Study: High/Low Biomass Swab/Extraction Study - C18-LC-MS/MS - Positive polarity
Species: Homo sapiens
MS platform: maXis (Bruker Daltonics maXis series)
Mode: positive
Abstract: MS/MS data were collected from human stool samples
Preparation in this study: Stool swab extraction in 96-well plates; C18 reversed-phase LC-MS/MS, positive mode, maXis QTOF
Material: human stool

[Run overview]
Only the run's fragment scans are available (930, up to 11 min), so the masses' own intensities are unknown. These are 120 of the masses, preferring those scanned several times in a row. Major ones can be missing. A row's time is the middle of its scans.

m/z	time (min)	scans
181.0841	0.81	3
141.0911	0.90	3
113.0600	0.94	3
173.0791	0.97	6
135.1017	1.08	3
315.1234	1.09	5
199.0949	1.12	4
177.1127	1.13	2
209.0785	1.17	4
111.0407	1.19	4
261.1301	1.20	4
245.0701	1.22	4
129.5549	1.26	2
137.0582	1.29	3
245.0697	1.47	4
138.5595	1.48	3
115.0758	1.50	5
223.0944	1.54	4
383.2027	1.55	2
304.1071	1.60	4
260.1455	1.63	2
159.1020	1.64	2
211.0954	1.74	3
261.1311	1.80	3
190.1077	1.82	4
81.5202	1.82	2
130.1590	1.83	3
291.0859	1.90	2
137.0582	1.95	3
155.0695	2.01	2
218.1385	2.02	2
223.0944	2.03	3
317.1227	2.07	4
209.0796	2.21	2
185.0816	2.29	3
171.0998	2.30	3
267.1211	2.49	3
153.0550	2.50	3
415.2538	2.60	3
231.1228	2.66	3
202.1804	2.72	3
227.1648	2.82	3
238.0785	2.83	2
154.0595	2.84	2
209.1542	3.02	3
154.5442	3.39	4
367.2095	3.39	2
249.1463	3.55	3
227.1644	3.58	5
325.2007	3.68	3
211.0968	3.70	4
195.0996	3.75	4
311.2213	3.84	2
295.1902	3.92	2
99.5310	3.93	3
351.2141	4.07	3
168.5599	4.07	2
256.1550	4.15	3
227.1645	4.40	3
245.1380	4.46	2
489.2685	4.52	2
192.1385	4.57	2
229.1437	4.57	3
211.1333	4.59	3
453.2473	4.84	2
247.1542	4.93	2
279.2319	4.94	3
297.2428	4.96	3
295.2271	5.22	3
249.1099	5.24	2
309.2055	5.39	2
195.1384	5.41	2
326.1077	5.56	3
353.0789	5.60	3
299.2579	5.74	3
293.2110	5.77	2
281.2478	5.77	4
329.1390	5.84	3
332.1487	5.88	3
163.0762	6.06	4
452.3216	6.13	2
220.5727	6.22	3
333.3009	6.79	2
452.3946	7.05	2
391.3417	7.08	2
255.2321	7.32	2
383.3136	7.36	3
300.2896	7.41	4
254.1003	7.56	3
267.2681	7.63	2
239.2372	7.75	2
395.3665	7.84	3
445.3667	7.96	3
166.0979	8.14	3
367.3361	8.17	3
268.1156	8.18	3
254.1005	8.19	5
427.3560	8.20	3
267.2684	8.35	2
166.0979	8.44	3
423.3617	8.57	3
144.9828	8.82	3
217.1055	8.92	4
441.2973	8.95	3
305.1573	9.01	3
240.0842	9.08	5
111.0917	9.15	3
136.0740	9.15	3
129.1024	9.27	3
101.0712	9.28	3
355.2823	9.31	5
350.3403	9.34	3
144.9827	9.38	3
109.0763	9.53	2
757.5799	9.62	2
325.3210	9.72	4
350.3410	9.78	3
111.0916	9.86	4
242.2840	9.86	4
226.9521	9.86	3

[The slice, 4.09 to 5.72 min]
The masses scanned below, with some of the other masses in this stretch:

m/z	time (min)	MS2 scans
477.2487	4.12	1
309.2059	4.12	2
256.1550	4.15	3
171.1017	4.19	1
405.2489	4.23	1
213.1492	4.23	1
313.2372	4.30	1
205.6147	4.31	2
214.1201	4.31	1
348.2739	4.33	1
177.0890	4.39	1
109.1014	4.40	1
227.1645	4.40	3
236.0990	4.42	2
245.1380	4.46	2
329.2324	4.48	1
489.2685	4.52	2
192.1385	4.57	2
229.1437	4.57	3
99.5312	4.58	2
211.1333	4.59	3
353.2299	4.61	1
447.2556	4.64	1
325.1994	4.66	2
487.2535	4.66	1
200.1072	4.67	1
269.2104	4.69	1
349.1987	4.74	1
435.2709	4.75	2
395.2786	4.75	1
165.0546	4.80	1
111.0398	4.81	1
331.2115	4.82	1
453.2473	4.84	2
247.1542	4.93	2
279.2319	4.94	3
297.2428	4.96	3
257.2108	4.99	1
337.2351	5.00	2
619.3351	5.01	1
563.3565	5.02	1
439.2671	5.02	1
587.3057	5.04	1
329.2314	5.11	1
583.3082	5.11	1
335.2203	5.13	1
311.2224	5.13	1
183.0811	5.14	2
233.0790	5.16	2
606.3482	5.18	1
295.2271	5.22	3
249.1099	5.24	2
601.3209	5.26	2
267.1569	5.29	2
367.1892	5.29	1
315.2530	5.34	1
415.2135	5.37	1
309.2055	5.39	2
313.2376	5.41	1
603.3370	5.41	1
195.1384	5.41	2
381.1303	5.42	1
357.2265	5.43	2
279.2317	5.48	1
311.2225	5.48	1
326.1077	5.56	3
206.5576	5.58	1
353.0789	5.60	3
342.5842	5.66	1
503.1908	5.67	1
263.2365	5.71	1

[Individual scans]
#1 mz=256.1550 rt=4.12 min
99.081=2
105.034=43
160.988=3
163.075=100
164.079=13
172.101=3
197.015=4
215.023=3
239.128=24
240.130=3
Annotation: Ion C13H22NO4+, likely [M+NH4]+ of C13H18O4; structure open. Likely class: Benzene and substituted derivatives.
Peak assignments:
  105.034 C7H5O+
  163.075 C10H11O2+
  239.128 C13H19O4+
Ranked candidates for C13H18O4 [M+NH4]+:
  1-(2-hydroxypropoxy)propan-2-yl benzoate, CC(O)COCC(C)OC(=O)c1ccccc1: 0.28
  1-(1-hydroxypropan-2-yloxy)propan-2-yl benzoate, CC(CO)OCC(C)OC(=O)c1ccccc1: 0.09
  2-(2-hydroxypropoxy)propyl benzoate, CC(O)COC(C)COC(=O)c1ccccc1: 0.07
  2-(1-hydroxypropan-2-yloxy)propyl benzoate, CC(CO)OC(C)COC(=O)c1ccccc1: 0.03
  other: 0.53

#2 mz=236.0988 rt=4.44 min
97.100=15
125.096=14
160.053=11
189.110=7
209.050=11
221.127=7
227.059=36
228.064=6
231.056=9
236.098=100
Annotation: Unassigned.

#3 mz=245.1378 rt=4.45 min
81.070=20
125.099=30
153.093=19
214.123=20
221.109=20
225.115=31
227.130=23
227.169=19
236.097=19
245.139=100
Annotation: Tentative composition C12H21O5+. Possibly formed in the source. Some main peaks are unassigned, so the spectrum may be mixed.

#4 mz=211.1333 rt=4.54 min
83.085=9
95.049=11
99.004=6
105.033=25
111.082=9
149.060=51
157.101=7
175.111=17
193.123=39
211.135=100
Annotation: The ion is C12H19O3+.
Peak assignments:
  83.085 C6H11+
  95.049 C6H7O+
  105.033 C7H5O+
  111.082 C7H11O+
  149.060 C9H9O2+
  157.101 C12H13+
  175.111 C12H15O+
  193.123 C12H17O2+
  211.135 precursor

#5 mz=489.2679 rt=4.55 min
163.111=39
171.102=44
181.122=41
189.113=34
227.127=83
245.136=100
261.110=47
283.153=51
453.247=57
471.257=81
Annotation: Possibly a dimer of the ion at 245.136. Neutral losses: H2O to 471.257, 2 H2O to 453.247. Formula candidates: C23H38N4NaO6+ 0.11.

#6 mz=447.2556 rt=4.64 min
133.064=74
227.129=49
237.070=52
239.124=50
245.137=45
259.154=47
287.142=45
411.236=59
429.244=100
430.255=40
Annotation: Tentative composition C22H39O9+. A better scan would help confirm this. Some main peaks are unassigned, so the spectrum may be mixed.

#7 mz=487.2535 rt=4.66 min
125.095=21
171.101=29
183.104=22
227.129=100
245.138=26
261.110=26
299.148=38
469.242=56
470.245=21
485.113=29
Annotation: Neutral losses: H2O to 469.242. Formula candidates: C26H33F2N4O3+ 0.11.

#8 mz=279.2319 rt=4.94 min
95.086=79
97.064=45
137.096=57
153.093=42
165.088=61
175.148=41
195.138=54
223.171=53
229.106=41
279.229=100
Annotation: Tentative composition C18H31O2+. Some main peaks are unassigned, so the spectrum may be mixed.

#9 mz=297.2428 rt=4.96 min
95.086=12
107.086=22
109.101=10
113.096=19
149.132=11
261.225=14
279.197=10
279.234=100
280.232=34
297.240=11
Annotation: The ion is C18H33O3+.
Peak assignments:
  95.086 C7H11+
  107.086 C8H11+
  109.101 C8H13+
  113.096 C7H13O+
  149.132 C11H17+
  279.234 C18H31O2+
  297.240 precursor

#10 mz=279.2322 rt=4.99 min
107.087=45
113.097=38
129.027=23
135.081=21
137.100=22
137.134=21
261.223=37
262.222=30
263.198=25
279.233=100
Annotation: Tentative composition C18H31O2+. Some main peaks are unassigned, so the spectrum may be mixed.

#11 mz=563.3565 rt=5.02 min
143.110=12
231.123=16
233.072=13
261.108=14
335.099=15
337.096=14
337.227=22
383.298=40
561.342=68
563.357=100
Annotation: Tentative composition C30H52NaO8+. Another ion of the same compound would help confirm this.

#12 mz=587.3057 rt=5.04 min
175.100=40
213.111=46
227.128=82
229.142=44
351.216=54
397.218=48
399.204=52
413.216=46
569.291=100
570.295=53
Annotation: Neutral losses: H2O to 569.291.

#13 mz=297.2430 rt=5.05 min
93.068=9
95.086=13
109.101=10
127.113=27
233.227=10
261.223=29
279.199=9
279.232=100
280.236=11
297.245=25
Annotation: The ion is C18H33O3+.
Peak assignments:
  93.068 C7H9+
  95.086 C7H11+
  109.101 C8H13+
  127.113 C8H15O+
  233.227 C17H29+
  261.223 C18H29O+
  279.232 C18H31O2+
  297.245 precursor

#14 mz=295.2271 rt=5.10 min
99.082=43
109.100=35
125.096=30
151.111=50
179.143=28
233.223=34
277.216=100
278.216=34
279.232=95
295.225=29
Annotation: The ion is C18H31O3+.

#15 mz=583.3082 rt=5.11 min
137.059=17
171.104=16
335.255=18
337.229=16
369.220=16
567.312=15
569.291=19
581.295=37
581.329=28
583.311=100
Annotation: Tentative composition C28H48NaO11+. Another ion of the same compound would help confirm this.

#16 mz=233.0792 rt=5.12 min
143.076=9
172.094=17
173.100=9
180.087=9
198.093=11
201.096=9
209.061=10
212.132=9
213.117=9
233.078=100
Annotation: Tentative composition C11H14NaO4+. Another ion of the same compound would help confirm this.

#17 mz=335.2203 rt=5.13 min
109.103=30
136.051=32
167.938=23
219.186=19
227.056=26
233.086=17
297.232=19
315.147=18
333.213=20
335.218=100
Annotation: Tentative composition C18H32NaO4+. Another ion of the same compound would help confirm this. Some main peaks are unassigned, so the spectrum may be mixed.

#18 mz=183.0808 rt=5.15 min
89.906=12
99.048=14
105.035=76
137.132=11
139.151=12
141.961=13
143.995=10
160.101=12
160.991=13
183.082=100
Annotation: Tentatively Benzophenone, O=C(c1ccccc1)c1ccccc1 (C13H10O, [M+H]+).

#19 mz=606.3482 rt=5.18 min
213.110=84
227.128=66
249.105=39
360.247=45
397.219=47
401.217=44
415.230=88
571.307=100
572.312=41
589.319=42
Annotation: Neutral losses: NH3 to 589.319, H2O + NH3 to 571.307.

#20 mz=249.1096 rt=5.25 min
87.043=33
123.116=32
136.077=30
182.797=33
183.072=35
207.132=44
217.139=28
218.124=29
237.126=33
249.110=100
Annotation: Tentative composition C12H18NaO4+. A better scan would help confirm this. Some main peaks are unassigned, so the spectrum may be mixed.

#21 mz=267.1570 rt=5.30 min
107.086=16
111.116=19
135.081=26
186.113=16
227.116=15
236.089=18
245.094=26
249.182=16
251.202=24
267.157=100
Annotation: Tentative composition C15H23O4+. The call may need more than this one scan. Some main peaks are unassigned, so the spectrum may be mixed.

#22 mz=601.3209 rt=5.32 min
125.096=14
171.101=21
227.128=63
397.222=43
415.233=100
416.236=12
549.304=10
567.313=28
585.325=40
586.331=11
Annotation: Formula candidates: C28H50NaO12+ 0.18.

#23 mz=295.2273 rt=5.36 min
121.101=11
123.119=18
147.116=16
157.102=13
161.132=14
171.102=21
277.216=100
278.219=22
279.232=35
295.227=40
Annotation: The ion is C18H31O3+.
Peak assignments:
  121.101 C9H13+
  147.116 C11H15+
  157.102 C12H13+
  161.132 C12H17+
  171.102 C9H15O3+
  277.216 C18H29O2+
  295.227 precursor

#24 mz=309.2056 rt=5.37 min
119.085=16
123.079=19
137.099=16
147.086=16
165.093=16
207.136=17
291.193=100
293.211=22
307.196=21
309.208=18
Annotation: Tentative composition C18H29O4+. A better scan would help confirm this. Some main peaks are unassigned, so the spectrum may be mixed.

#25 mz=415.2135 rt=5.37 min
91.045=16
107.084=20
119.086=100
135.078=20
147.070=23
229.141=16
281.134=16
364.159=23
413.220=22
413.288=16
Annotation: Tentative composition C24H31O6+. A better scan would help confirm this. Some main peaks are unassigned, so the spectrum may be mixed.

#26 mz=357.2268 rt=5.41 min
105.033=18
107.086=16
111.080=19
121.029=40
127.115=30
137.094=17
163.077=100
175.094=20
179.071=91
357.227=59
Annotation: Small ions: 107.086 C8H11+.

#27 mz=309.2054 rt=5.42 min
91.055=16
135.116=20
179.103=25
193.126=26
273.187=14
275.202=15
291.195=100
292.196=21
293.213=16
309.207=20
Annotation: Tentative composition C18H29O4+.

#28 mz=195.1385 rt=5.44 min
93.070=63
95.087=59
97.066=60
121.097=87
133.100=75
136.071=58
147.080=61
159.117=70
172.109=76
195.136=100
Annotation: Tentative composition C12H19O2+. Some main peaks are unassigned, so the spectrum may be mixed.

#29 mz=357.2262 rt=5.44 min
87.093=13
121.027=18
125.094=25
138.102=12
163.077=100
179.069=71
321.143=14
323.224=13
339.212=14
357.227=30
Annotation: Small ions: 87.093 C4H11N2+.

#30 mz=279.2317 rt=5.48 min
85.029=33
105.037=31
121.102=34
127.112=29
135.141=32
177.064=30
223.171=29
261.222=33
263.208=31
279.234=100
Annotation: The ion is C18H31O2+.

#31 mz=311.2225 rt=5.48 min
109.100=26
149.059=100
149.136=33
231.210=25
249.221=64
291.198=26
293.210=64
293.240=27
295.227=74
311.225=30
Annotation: Tentative composition C18H31O4+.
Peak assignments:
  109.100 C8H13+
  149.059 C9H9O2+
  231.210 C17H27+
  249.221 C17H29O+
  293.210 C18H29O3+
  311.225 precursor

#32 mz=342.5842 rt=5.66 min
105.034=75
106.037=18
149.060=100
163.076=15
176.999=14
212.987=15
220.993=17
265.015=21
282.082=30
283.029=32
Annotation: Not annotated.

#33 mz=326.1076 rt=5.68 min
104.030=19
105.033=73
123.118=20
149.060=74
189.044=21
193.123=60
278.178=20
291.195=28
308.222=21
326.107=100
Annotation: Small ions: 123.118 C9H15+. Formula candidates: C15H20NO5S+ 0.12.

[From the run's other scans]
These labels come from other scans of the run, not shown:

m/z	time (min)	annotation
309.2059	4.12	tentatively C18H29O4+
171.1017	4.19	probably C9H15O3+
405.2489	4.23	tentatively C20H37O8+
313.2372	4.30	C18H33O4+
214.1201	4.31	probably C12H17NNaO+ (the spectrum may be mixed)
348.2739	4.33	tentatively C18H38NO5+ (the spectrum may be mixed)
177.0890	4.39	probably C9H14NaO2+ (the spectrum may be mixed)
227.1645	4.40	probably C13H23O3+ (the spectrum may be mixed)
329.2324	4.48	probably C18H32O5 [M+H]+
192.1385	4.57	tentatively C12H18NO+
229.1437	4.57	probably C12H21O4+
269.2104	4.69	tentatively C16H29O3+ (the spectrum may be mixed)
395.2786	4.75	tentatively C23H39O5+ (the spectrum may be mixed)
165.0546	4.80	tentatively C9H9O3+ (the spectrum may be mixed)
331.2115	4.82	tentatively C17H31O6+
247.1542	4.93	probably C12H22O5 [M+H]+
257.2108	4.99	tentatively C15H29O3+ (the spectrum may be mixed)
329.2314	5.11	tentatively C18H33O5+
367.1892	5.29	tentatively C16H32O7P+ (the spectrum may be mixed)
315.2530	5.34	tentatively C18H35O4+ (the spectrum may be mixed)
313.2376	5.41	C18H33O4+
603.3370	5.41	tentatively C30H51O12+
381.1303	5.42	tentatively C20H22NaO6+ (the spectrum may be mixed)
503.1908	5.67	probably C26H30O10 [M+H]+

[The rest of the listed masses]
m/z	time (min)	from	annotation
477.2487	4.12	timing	probably [2M+H]+ of the molecule that gives 256.1550 (C13H18O4)
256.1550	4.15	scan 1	probably C13H18O4 [M+NH4]+
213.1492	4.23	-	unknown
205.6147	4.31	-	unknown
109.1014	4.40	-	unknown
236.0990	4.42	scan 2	unknown
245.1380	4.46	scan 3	tentatively C12H21O5+ (the spectrum may be mixed)
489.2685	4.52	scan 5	unknown
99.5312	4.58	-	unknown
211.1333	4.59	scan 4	C12H19O3+
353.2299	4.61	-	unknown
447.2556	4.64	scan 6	tentatively C22H39O9+ (the spectrum may be mixed)
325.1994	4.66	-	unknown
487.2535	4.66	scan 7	unknown
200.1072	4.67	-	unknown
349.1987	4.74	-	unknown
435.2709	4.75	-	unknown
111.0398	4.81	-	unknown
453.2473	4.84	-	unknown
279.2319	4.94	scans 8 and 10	tentatively C18H31O2+ (the spectrum may be mixed)
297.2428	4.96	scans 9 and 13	C18H33O3+
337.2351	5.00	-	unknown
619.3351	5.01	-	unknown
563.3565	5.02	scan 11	tentatively C30H52NaO8+
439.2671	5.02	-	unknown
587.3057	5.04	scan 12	unknown
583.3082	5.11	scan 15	tentatively C28H48NaO11+
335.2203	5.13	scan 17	tentatively C18H32NaO4+ (the spectrum may be mixed)
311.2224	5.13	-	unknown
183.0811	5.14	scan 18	tentatively Benzophenone, C13H10O [M+H]+, usually a lab contaminant
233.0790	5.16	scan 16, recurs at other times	tentatively C11H14NaO4+ (perhaps background, or a peak's tail)
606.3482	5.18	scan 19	unknown
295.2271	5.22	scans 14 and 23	probably C18H31O3+
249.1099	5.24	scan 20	tentatively C12H18NaO4+ (the spectrum may be mixed)
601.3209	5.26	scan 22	unknown
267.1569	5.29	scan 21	tentatively C15H23O4+ (the spectrum may be mixed)
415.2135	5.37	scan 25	tentatively C24H31O6+ (the spectrum may be mixed)
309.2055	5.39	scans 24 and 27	tentatively C18H29O4+ (the spectrum may be mixed)
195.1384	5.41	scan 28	tentatively C12H19O2+ (the spectrum may be mixed)
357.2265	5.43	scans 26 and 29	unknown
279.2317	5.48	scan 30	probably C18H31O2+
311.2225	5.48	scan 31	tentatively C18H31O4+
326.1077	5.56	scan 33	unknown
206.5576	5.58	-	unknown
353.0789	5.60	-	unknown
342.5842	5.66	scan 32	unknown
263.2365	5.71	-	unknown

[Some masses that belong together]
- At 4.15 min, 2 masses probably come from one molecule, C13H18O4: 256.1550 [M+NH4]+ and 477.2487 [2M+H]+.